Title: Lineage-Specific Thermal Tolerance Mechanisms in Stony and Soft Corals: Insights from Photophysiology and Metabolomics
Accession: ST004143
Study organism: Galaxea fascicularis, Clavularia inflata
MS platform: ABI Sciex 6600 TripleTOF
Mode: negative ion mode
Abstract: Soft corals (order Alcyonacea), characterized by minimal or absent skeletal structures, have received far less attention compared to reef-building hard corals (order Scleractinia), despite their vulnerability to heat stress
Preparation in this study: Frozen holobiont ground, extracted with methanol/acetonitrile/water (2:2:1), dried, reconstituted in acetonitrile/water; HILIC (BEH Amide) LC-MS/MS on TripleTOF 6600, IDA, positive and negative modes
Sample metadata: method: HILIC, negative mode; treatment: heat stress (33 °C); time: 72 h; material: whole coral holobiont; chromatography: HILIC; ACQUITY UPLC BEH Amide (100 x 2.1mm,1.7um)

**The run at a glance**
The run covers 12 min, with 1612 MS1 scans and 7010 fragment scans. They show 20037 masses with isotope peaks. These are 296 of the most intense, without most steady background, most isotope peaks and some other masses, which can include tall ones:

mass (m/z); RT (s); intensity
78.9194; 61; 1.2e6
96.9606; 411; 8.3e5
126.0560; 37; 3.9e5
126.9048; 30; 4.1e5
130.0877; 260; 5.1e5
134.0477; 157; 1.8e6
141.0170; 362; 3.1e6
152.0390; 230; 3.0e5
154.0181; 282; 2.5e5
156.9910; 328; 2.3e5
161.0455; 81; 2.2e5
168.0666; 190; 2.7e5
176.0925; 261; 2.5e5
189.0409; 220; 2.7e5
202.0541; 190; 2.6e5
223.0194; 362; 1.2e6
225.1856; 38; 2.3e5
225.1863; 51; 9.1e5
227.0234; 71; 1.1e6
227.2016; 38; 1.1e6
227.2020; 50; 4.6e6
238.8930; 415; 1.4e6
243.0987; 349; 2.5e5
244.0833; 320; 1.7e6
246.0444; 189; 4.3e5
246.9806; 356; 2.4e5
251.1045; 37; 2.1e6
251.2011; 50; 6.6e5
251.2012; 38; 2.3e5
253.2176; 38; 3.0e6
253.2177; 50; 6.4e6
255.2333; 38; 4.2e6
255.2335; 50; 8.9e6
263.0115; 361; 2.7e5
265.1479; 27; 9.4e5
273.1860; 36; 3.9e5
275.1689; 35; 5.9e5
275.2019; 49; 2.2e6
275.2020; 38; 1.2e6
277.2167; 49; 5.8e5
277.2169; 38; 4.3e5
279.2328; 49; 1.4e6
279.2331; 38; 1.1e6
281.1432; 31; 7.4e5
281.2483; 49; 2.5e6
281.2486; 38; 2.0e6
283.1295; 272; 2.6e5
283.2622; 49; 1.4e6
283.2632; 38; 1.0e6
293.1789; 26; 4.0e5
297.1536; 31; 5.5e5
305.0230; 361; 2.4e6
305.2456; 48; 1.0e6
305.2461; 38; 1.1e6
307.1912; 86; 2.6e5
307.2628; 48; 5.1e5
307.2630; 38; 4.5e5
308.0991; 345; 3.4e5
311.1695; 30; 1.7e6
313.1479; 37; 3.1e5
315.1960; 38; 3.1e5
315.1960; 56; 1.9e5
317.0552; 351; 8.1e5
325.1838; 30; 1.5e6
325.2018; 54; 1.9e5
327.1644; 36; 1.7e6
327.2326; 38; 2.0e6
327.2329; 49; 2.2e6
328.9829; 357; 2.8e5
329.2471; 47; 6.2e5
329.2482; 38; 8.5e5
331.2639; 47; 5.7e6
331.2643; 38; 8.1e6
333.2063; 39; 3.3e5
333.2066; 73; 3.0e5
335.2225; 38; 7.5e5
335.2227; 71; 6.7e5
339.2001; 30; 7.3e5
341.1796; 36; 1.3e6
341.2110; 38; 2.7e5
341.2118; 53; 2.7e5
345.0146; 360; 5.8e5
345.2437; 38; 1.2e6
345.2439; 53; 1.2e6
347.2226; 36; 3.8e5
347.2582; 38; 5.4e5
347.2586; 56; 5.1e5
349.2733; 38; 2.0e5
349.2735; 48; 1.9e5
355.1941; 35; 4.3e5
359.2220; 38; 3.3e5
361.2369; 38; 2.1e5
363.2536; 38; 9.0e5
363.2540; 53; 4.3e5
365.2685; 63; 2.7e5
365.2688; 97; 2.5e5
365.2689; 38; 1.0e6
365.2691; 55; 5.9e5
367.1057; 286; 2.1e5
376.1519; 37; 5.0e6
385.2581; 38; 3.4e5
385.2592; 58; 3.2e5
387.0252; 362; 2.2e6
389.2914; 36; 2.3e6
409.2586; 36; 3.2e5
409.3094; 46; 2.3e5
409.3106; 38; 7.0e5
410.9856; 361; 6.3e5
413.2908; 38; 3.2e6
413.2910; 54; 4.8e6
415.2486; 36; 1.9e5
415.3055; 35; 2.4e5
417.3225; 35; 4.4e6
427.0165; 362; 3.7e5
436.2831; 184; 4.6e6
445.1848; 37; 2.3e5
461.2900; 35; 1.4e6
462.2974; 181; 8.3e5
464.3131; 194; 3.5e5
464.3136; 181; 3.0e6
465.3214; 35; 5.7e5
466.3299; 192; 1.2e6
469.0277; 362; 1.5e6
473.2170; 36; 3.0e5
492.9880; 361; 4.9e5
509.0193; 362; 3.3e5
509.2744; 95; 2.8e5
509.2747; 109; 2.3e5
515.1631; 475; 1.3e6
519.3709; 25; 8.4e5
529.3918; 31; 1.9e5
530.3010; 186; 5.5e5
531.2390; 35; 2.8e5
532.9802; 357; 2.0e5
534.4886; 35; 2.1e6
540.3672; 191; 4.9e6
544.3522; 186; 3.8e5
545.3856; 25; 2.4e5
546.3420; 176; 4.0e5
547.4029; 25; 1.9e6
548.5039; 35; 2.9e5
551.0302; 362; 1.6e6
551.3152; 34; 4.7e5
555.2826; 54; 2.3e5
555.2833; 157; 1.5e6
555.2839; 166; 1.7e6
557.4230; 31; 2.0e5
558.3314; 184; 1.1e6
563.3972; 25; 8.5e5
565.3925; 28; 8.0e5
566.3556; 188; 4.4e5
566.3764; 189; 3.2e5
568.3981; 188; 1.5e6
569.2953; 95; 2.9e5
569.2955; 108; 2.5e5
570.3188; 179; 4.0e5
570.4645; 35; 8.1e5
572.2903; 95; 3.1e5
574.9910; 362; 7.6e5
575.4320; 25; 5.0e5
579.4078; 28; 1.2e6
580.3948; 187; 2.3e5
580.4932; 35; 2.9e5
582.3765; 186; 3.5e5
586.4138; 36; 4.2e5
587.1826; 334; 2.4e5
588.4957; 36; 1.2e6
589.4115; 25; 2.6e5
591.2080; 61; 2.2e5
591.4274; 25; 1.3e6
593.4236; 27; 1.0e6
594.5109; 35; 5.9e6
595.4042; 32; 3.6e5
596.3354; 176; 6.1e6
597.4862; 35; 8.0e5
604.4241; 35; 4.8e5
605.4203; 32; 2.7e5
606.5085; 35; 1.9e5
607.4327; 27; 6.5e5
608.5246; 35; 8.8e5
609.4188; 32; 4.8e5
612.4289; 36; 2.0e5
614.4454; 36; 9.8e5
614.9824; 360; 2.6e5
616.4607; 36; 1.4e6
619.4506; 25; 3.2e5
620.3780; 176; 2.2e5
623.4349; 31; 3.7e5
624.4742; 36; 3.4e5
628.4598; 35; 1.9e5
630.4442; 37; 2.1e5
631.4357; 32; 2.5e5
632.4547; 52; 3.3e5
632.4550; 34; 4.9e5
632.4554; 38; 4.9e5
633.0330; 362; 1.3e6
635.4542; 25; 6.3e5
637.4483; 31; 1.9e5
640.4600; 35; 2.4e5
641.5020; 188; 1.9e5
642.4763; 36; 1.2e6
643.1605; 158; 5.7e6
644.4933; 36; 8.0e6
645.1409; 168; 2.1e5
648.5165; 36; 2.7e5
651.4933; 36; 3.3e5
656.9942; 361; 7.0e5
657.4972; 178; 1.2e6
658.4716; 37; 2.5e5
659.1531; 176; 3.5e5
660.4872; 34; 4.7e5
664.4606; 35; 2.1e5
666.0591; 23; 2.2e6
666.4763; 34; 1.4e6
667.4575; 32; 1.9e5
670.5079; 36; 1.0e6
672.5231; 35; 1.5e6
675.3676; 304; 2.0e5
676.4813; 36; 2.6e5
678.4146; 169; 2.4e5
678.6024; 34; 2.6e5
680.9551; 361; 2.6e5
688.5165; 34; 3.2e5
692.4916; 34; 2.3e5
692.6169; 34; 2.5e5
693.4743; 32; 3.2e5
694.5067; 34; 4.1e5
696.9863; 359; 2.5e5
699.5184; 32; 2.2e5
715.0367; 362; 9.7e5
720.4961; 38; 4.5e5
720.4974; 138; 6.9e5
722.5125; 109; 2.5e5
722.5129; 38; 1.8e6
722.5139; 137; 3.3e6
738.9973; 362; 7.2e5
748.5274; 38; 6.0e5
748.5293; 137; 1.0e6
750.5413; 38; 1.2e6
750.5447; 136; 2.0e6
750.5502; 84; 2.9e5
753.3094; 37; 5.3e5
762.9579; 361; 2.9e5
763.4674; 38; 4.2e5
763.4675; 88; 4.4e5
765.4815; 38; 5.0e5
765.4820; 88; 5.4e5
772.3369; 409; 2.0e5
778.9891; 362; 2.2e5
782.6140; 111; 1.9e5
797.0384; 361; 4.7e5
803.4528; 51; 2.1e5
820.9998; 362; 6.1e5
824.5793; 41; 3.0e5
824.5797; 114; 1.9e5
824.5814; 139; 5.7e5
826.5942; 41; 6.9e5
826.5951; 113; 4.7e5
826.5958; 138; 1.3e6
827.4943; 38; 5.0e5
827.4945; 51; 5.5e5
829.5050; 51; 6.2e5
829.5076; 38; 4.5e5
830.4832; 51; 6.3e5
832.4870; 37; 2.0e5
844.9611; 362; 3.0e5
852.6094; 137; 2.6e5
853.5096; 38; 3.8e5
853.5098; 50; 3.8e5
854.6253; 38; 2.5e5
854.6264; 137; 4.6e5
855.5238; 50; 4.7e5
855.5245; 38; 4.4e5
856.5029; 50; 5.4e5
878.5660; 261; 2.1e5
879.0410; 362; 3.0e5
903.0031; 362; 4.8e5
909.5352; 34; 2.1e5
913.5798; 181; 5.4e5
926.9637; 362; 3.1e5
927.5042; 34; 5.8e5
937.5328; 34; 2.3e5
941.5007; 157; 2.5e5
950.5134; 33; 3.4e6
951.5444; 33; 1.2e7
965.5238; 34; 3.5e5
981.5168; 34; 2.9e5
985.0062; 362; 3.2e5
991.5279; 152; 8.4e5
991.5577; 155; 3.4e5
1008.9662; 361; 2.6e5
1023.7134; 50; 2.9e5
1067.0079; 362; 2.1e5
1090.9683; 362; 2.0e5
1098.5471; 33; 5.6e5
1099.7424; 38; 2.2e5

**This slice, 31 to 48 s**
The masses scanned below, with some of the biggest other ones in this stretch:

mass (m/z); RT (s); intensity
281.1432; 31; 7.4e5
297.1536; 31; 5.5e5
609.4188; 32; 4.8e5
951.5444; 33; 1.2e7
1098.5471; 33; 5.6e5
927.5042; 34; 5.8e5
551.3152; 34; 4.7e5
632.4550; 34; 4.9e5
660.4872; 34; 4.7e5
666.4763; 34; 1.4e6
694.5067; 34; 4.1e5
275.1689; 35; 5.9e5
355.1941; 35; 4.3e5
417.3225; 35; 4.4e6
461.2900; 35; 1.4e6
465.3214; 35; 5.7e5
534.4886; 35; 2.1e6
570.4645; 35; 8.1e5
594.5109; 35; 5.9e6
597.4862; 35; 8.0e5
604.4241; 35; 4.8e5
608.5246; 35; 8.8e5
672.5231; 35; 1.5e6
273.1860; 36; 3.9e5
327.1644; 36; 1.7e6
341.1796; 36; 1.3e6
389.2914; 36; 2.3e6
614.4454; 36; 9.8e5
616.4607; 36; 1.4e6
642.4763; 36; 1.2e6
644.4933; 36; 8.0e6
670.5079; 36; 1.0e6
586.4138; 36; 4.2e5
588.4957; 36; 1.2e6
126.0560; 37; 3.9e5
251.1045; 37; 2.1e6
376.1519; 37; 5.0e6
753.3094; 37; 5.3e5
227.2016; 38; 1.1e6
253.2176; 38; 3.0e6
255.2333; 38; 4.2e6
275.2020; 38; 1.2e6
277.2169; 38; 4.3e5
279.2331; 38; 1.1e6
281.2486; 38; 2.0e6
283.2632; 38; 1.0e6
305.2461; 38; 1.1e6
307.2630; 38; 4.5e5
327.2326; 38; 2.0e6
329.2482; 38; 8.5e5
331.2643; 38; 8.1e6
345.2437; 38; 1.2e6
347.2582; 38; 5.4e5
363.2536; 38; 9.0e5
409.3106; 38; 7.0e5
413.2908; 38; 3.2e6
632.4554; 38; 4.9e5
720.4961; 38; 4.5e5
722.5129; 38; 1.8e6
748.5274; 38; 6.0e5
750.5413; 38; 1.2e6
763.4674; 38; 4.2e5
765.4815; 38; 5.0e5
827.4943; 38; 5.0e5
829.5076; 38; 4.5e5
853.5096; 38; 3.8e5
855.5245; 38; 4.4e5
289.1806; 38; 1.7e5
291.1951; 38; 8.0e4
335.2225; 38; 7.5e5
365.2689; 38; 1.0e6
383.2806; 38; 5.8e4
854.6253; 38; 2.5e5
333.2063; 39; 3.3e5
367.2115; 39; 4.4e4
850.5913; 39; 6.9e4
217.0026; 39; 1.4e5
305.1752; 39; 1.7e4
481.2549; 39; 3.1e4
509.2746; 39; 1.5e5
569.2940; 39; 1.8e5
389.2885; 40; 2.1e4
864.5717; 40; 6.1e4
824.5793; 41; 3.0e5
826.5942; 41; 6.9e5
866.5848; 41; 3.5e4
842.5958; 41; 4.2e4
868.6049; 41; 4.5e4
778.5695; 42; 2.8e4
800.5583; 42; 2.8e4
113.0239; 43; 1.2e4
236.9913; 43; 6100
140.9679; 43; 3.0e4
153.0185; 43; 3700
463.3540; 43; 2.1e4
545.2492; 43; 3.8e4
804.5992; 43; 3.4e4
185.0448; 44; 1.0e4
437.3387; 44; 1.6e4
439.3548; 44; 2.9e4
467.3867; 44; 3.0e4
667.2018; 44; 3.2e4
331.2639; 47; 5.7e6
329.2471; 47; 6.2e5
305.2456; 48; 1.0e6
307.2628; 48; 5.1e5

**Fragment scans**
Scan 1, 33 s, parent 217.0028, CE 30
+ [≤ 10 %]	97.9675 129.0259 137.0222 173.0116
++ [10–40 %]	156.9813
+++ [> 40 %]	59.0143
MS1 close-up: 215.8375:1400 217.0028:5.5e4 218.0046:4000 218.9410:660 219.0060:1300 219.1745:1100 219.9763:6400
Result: Losses from the precursor: C2H4O2 to 156.9813. Low-mass fragments fit 59.0143 C2H3O2-. Tentative formulas, best first: C5H5N4O4S- 0.56; C4H11O6P2- 0.41. Top candidate: [M-H]- of C5H6N4O4S.

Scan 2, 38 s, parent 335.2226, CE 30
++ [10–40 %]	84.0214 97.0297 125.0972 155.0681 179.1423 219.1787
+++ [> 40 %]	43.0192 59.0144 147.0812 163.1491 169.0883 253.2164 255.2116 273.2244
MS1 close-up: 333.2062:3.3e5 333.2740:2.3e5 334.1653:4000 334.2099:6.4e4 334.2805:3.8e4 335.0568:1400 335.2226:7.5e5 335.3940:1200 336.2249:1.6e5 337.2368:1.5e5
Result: Ion formula C20H31O4-; adduct and structure open.
Peak assignments:
255.2116: C19H27- loss of CH4O4
253.2164: C16H29O2- loss of C4H2O2
163.1491: C12H19-
147.0812: C10H11O-
125.0972: C8H13O-
97.0297: C5H5O2-
59.0144: C2H3O2-
43.0192: C2H3O-

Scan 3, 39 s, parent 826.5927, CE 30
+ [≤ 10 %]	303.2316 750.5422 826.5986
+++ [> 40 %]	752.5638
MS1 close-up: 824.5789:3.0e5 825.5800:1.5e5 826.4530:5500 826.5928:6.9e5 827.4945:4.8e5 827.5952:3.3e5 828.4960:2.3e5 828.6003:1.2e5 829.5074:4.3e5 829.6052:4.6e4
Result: Ion formula C46H85NO9P-; adduct and structure open.
Peak assignments:
826.5986: C46H85NO9P- precursor
303.2316: C20H31O2-

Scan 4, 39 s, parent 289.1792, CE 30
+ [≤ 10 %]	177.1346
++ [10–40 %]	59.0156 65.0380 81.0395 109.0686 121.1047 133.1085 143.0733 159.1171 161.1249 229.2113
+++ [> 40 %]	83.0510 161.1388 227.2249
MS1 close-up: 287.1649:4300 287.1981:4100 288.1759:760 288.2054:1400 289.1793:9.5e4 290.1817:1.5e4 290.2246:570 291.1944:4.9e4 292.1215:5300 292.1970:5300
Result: Tentative composition C18H25O3-. This ion alone may not settle the call. Much of the strong signal is not assigned to this ion.

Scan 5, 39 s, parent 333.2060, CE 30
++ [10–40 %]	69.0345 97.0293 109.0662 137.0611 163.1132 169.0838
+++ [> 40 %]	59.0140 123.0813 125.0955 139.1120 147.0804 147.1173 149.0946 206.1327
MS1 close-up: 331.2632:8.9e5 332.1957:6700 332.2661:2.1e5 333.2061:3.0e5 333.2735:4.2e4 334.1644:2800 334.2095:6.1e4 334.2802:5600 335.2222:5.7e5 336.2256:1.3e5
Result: C20H29O4-; most likely C20H30O4 as [M-H]-. No structure assigned.
Peak assignments:
206.1327: C13H18O2-•
163.1132: C11H15O-
147.1173: C11H15-
147.0804: C10H11O-
139.1120: C9H15O-
137.0611: C8H9O2-
123.0813: C8H11O-
109.0662: C7H9O-
97.0293: C5H5O2-
69.0345: C4H5O-
59.0140: C2H3O2-

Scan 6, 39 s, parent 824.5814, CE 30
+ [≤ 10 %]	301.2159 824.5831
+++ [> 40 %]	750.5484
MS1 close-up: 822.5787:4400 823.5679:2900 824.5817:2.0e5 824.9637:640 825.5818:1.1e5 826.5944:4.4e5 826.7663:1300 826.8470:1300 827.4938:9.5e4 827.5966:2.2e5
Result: Ion formula C46H83NO9P-; adduct and structure open.

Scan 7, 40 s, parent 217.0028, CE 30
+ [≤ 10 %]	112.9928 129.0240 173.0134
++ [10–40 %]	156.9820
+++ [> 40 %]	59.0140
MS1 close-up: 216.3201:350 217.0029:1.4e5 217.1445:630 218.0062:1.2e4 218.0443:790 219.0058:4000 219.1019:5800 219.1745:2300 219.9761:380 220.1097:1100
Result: Losses from the precursor: C2H4O2 to 156.9820. Low-mass fragments fit 59.0140 C2H3O2-. Tentative formulas, best first: C5H5N4O4S- 0.54; C4H11O6P2- 0.46. Top candidate: [M-H]- of C5H6N4O4S.

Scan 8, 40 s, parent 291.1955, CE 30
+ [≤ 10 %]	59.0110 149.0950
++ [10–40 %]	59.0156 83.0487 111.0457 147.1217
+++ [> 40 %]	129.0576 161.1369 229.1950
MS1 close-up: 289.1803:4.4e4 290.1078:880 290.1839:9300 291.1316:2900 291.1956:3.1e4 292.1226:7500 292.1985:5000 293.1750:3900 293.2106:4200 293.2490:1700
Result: Ion formula C18H27O3-; adduct and structure open. Much of the strong signal is not assigned to this ion.

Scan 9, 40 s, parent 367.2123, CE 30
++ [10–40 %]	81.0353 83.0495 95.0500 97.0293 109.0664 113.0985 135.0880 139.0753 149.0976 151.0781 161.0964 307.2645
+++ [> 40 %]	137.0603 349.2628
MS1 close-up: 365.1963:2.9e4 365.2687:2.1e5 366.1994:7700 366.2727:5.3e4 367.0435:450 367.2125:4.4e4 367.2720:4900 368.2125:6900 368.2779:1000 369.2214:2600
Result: C20H31O6-; most likely C20H32O6 as [M-H]-. No structure assigned.
Peak assignments:
161.0964: C11H13O-
149.0976: C10H13O-
139.0753: C8H11O2-
137.0603: C8H9O2-
109.0664: C7H9O-
97.0293: C5H5O2-
95.0500: C6H7O-
83.0495: C5H7O-
81.0353: C5H5O-

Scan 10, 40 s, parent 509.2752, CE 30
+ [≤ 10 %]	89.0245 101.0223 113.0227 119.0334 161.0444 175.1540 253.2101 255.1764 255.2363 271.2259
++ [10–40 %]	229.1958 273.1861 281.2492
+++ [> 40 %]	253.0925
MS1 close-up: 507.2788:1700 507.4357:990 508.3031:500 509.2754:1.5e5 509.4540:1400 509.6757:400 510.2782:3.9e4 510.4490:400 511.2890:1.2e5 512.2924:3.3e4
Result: Likely the lipid MGMG 18:5 (C27H42O9, [M-H]-).
Peak assignments:
281.2492: C18H33O2-
273.1861: C18H25O2-
253.0925: C9H17O8-
229.1958: C17H25-
161.0444: C6H9O5-

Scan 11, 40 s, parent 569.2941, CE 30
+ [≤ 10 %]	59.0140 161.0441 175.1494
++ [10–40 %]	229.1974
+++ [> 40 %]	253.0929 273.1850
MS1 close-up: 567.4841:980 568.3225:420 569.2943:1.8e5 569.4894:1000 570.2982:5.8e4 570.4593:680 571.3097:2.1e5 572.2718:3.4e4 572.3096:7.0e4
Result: Elutes with scan 10, and together they fit one molecule, C27H42O9, as [M-H]- there and [M+CH3COO]- here. Tentatively the lipid MGMG 18:5 (C27H42O9, [M+CH3COO]-).
Peak assignments:
273.1850: C18H25O2-
253.0929: C9H17O8-
229.1974: C17H25-

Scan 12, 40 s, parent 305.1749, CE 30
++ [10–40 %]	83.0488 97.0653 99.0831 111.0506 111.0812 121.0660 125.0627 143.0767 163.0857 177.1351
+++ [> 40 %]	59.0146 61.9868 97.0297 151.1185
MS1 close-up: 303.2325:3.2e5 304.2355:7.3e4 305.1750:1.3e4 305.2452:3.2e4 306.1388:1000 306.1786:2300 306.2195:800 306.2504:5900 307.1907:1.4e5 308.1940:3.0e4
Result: Tentative composition C18H25O4-. The spectrum may be mixed.

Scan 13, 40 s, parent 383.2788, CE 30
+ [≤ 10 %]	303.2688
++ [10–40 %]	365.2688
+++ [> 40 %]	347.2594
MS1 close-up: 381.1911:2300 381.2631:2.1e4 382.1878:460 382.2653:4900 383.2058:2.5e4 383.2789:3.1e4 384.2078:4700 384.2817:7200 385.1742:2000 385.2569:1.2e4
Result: C22H39O5-; most likely C22H40O5 as [M-H]-. No structure assigned. Class: Fatty Acyls.
Peak assignments:
365.2688: C22H37O4- loss of H2O
347.2594: C22H35O3- loss of 2 H2O
Chance of each structure for C22H40O5 [M-H]-:
7% CCCCC(C)CC(O)CCC1C(O)CC(=O)C1CCCCCCC(=O)O (in silico)
3% CCCCC(C)(O)CC=CC1C(O)CC(=O)C1CCCCCCC(O)CO
3% CCCCC(C)(C)C(O)CCC1C(O)CC(=O)C1CCCCCCC(=O)O (in silico)
87% other

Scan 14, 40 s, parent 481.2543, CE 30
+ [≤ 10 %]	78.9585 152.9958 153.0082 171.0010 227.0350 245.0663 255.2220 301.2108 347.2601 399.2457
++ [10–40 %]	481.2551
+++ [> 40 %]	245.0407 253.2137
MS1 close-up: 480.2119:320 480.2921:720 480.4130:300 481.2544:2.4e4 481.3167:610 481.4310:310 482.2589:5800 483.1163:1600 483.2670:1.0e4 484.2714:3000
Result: Ion formula C22H42O9P-; adduct and structure open.

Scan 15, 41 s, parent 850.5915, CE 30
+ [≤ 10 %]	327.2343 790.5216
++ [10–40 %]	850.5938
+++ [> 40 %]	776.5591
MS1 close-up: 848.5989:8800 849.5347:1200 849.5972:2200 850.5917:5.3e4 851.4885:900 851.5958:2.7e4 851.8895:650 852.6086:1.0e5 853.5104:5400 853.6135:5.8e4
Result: Likely the lipid PC O-38:6 (C46H82NO7P, [M+CH3COO]-).
Peak assignments:
850.5938: C48H85NO9P- precursor
776.5591: C45H79NO7P- loss of C3H6O2

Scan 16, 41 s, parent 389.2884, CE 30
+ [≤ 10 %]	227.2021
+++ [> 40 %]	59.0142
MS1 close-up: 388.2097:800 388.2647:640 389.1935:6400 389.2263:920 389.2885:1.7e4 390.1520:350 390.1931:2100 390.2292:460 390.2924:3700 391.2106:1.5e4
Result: Tentative composition C21H41O6-.
Peak assignments:
59.0142: C2H3O2-

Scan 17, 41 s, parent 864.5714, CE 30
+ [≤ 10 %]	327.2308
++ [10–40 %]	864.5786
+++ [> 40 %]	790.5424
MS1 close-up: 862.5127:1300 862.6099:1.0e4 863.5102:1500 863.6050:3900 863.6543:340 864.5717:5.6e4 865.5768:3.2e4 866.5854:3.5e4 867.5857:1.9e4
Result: Likely the lipid PC 38:6 (C46H80NO8P, [M+CH3COO]-).

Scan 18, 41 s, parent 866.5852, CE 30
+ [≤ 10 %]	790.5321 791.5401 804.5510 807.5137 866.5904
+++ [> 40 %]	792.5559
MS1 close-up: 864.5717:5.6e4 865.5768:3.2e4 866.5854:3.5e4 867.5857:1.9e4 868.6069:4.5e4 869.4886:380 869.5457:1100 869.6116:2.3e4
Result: Tentative composition C48H83NO10P-. Class: Glycerophospholipids. What was isolated is the M+2 isotope of that ion.

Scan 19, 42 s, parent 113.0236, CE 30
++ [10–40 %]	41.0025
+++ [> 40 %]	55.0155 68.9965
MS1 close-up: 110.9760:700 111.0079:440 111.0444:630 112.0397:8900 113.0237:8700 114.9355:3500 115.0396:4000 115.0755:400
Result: Ion formula C5H5O3-; adduct and structure open. This scan alone may not settle the call. Much of the strong signal is not assigned to this ion.

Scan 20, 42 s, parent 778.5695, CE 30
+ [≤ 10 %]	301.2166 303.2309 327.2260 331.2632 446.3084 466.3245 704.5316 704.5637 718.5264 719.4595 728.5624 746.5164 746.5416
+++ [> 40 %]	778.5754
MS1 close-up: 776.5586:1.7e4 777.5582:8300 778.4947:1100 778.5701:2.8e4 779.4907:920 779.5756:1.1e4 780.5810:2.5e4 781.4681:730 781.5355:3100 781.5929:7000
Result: Tentative composition C45H81NO7P-.
Peak assignments:
778.5754: C45H81NO7P- precursor
728.5624: C41H79NO7P- loss of C4H2
718.5264: C43H75O6P-•
466.3245: C27H47O4P-•
331.2632: C22H35O2-
303.2309: C20H31O2-
301.2166: C20H29O2-

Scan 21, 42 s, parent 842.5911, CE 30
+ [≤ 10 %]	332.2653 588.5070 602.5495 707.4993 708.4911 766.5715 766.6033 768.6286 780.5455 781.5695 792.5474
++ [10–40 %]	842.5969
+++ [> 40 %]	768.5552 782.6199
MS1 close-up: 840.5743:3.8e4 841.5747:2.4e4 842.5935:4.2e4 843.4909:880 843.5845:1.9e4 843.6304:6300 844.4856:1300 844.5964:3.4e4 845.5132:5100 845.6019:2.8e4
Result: Tentative composition C46H85NO10P-.

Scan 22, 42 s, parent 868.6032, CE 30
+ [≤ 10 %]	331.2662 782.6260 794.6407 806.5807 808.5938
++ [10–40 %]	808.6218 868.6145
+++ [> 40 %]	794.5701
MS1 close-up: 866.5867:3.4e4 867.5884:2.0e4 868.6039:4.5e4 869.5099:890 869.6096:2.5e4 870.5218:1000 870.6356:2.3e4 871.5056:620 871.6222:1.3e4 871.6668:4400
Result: Tentative composition C48H87NO10P-. Class: Glycerophospholipids.
Peak assignments:
868.6145: C48H87NO10P- precursor
794.5701: C45H81NO8P- loss of C3H6O2

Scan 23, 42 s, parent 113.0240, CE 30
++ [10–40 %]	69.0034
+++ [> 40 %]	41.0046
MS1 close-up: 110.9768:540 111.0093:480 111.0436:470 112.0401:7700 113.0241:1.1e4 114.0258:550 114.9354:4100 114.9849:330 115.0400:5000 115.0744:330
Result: Tentative composition C5H5O3-. This scan alone may not settle the call.

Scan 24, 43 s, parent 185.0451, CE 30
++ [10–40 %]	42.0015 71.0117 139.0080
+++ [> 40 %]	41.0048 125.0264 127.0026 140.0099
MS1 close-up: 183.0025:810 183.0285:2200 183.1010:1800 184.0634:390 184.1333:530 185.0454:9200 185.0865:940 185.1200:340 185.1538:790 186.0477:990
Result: Ion formula C8H9O5-; adduct and structure open. This scan alone may not settle the call. Much of the strong signal is not assigned to this ion.

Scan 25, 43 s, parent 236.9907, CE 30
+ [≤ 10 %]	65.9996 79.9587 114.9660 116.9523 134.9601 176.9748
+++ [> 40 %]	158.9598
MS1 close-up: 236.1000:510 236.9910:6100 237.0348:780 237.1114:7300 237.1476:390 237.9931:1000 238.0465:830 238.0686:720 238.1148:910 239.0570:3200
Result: Reads as inorganic or metal-containing ion. The spectrum may be mixed.

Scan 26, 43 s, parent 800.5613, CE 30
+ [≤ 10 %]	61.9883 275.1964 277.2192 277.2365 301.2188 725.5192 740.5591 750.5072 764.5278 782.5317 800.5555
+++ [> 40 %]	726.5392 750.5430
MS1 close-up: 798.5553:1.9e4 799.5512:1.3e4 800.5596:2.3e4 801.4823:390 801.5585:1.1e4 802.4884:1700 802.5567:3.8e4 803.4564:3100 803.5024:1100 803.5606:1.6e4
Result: Tentative composition C45H80NNaO7P-. This ion alone may not settle the call.

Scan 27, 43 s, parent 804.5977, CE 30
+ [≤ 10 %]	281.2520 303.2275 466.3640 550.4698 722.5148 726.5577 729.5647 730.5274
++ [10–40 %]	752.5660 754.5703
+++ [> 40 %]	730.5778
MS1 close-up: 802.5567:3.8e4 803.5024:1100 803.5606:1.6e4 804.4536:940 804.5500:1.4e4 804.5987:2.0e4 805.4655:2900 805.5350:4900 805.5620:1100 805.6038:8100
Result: Tentative composition C45H83NNaO9-. This ion alone may not settle the call.

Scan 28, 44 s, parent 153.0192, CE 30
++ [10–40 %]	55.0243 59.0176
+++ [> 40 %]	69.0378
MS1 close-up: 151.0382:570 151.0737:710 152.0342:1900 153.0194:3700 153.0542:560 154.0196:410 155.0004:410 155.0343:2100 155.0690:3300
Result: C7H5O4-; most likely C7H6O4 as [M-H]-. No structure assigned. Much of the strong signal is not assigned to this ion.

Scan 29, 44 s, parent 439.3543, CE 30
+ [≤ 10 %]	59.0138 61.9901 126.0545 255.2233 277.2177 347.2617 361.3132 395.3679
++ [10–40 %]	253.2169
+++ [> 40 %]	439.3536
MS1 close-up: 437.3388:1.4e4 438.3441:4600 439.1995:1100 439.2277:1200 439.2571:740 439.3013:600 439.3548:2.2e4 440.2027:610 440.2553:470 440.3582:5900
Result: Low-mass fragments fit 59.0138 C2H3O2-. Tentative formulas, best first: C25H47N2O4- 0.27; C30H47O2- 0.21.

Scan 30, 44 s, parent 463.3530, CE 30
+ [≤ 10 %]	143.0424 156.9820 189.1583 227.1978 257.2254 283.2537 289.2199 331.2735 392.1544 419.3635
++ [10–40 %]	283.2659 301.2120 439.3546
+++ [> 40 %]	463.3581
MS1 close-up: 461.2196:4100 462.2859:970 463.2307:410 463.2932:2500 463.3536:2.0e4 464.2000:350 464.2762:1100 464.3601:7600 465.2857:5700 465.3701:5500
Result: Losses from the precursor: CO2 to 419.3635. Tentative formulas, best first: C27H47N2O4- 0.59. Top candidate: [M-H]- of C27H48N2O4. If C27H47N2O4-: assigned product ions: 419.3635 C26H47N2O2-, 331.2735 C21H35N2O-, 301.2120 C15H29N2O4-, 283.2659 C18H35O2-.

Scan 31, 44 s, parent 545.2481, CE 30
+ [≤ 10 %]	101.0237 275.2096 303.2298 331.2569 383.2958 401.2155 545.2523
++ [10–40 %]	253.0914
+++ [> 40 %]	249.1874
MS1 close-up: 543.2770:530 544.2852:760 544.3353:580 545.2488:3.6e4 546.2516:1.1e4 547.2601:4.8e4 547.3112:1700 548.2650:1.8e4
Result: Tentatively the lipid MGMG 18:5 (C27H42O9, [M+Cl]-). This ion alone may not settle the call.
Peak assignments:
545.2523: C27H42ClO9- precursor
401.2155: C20H33O8-
253.0914: C9H17O8-
249.1874: C16H25O2-
101.0237: C4H5O3-

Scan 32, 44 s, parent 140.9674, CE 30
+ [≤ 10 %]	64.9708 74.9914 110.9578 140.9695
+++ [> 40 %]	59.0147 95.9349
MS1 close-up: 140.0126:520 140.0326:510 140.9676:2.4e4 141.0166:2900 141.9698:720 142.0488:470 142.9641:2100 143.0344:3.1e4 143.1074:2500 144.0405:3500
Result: Ion formula C2H5O3S2-; adduct and structure open.
Peak assignments:
140.9695: C2H5O3S2- precursor
59.0147: C2H3O2- loss of H2OS2

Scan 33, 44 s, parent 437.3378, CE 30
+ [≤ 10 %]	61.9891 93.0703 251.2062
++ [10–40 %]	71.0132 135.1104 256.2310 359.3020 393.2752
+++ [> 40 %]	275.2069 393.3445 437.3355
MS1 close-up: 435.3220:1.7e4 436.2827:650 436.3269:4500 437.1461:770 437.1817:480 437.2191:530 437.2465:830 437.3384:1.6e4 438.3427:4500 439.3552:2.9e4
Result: Tentative composition C30H45O2-. This scan alone may not settle the call.

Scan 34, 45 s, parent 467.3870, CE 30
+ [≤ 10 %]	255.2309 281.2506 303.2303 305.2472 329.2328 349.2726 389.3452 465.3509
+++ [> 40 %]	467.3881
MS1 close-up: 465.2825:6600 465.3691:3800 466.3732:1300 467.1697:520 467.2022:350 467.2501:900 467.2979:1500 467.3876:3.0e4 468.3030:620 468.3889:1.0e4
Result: Tentatively the lipid FA 32:6 (C32H52O2, [M-H]-).
Peak assignments:
467.3881: C32H51O2- precursor
389.3452: C26H45O2- loss of C6H6
305.2472: C20H33O2-
281.2506: C18H33O2-

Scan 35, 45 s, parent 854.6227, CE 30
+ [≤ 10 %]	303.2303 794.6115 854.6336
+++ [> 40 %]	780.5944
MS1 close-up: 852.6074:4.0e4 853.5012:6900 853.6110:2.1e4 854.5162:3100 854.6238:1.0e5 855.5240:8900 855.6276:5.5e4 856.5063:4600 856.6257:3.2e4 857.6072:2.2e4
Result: C48H89NO9P-; most likely C46H86NO7P as [M+CH3COO]-. No structure assigned. Class: Glycerophospholipids.

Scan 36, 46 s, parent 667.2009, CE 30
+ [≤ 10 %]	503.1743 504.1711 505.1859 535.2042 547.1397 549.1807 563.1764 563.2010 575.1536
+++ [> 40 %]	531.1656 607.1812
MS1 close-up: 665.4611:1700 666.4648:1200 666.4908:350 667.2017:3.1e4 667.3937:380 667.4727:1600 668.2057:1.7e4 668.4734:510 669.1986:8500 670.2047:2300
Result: Tentative composition C34H35O14-.
Peak assignments:
607.1812: C32H31O12- loss of C2H4O2
531.1656: C30H27O9-

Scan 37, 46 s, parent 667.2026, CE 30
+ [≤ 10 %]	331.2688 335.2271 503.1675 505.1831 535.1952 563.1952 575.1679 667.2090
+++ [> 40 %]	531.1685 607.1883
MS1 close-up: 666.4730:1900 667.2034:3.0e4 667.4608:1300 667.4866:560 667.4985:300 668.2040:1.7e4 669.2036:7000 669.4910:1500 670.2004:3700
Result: Tentative composition C34H35O14-.
Peak assignments:
667.2090: C34H35O14- precursor
563.1952: C31H31O10-
535.1952: C30H31O9-
Chance of each structure for C34H36O14 [M-H]-:
7% COC(=O)c1c(O)c2c(c(-c3c4c(c(O)c5c(OC)cc(OC)cc35)COC(C)C4O)c1C=C(OC)C(=O)O)C(OC(C)=O)C(C)OC2
4% Dongtinganthracene A, COC(=O)c1c(O)c2c(c(-c3c4c(c(O)c5c(OC)cc(OC)cc35)COC(C)C4OC(C)=O)c1C=C(OC)C(=O)O)C(O)C(C)OC2
89% other

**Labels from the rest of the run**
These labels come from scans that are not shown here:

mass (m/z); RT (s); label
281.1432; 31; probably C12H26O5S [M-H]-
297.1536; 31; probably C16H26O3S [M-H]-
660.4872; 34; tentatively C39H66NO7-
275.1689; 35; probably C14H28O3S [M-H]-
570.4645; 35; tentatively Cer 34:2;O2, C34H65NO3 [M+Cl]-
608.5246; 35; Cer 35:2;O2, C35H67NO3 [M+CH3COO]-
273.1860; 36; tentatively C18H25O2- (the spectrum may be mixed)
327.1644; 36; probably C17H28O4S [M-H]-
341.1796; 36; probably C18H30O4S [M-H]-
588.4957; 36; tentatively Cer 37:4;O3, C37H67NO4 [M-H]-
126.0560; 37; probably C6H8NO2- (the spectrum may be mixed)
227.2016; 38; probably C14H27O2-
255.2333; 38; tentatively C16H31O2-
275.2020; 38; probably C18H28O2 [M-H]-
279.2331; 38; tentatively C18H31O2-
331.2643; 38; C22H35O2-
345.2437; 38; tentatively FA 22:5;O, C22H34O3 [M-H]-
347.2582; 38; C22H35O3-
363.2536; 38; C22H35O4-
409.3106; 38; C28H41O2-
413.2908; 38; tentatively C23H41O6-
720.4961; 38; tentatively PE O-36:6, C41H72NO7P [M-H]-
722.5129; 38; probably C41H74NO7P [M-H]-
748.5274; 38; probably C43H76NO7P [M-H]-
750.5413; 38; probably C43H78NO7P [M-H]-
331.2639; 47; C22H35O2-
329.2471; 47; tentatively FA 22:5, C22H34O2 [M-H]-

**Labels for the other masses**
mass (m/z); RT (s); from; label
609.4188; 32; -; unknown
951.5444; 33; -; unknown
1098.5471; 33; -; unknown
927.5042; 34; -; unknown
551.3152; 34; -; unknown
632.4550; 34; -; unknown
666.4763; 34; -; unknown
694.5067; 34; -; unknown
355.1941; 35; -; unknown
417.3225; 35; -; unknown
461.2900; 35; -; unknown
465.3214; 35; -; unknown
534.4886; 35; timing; probably [M-H]- of the molecule that gives 570.4645 (tentatively Cer 34:2;O2)
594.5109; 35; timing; probably [M+HCOO]- of the molecule that gives 608.5246 (Cer 35:2;O2)
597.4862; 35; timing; probably [M+NO3]- of the molecule that gives 570.4645 (tentatively Cer 34:2;O2)
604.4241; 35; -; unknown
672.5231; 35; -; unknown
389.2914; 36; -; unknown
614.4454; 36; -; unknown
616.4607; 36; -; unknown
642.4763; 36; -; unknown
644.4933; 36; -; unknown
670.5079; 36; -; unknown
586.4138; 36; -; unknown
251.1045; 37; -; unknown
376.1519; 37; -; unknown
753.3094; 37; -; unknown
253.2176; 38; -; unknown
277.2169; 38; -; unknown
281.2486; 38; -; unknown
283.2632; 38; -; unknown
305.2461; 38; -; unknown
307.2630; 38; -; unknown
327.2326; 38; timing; probably [M-H-H2O]- of the molecule that gives 345.2437 (tentatively FA 22:5;O)
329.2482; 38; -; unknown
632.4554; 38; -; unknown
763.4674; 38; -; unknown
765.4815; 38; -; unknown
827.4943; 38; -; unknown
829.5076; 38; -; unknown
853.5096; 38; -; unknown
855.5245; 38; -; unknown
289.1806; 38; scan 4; tentatively C18H25O3- (the spectrum may be mixed)
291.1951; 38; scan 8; probably C18H27O3- (the spectrum may be mixed)
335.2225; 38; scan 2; C20H31O4-
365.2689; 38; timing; probably [M-H-H2O]- of the molecule that gives 383.2806 (C22H40O5)
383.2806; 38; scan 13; probably C22H40O5 [M-H]-
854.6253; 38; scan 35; probably C46H86NO7P [M+CH3COO]-
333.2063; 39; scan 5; probably C20H30O4 [M-H]-
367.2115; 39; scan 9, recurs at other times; probably C20H32O6 [M-H]- (perhaps background, or a peak's tail)
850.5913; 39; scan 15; likely PC O-38:6, C46H82NO7P [M+CH3COO]-
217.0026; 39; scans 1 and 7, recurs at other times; unknown (perhaps background, or a peak's tail)
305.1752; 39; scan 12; tentatively C18H25O4- (the spectrum may be mixed)
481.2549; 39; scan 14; probably C22H42O9P-
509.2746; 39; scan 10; likely MGMG 18:5, C27H42O9 [M-H]-
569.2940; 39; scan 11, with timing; probably [M+CH3COO]- of the molecule that gives 509.2746 (likely MGMG 18:5)
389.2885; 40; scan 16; tentatively C21H41O6-
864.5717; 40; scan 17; likely PC 38:6, C46H80NO8P [M+CH3COO]-
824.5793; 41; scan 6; probably C46H83NO9P-
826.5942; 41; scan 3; C46H85NO9P-
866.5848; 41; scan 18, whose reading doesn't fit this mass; unknown
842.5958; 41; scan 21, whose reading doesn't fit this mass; unknown
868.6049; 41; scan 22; tentatively C48H87NO10P-
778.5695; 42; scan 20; tentatively C45H81NO7P-
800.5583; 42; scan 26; tentatively C45H80NNaO7P-
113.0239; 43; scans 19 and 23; probably C5H5O3- (the spectrum may be mixed)
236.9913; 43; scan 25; probably an inorganic or metal-containing ion
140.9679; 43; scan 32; C2H5O3S2-
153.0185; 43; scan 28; probably C7H6O4 [M-H]- (the spectrum may be mixed)
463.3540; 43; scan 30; unknown
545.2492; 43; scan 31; tentatively MGMG 18:5, C27H42O9 [M+Cl]-
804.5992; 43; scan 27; tentatively C45H83NNaO9-
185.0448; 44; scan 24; probably C8H9O5- (the spectrum may be mixed)
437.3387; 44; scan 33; tentatively C30H45O2-
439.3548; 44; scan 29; unknown
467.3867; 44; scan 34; tentatively FA 32:6, C32H52O2 [M-H]-
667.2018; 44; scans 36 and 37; tentatively C34H35O14-
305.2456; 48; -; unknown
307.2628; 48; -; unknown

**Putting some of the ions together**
- At 35 s, 2 masses probably come from one molecule, Cer 35:2;O2 (C35H67NO3): 608.5246 [M+CH3COO]- and 594.5109 [M+HCOO]-.
- At 35 s, 3 masses probably come from one molecule, tentatively Cer 34:2;O2 (C34H65NO3): 570.4645 [M+Cl]-, 534.4886 [M-H]- and 597.4862 [M+NO3]-.
- At 38 s, 2 masses probably come from one molecule, tentatively FA 22:5;O (C22H34O3): 345.2437 [M-H]- and 327.2326 [M-H-H2O]-.
- At 38 s, 2 masses probably come from one molecule, C22H40O5: 383.2806 [M-H]- and 365.2689 [M-H-H2O]-.
- At 39 s, 2 masses probably come from one molecule, likely MGMG 18:5 (C27H42O9): 509.2746 [M-H]- and 569.2940 [M+CH3COO]-.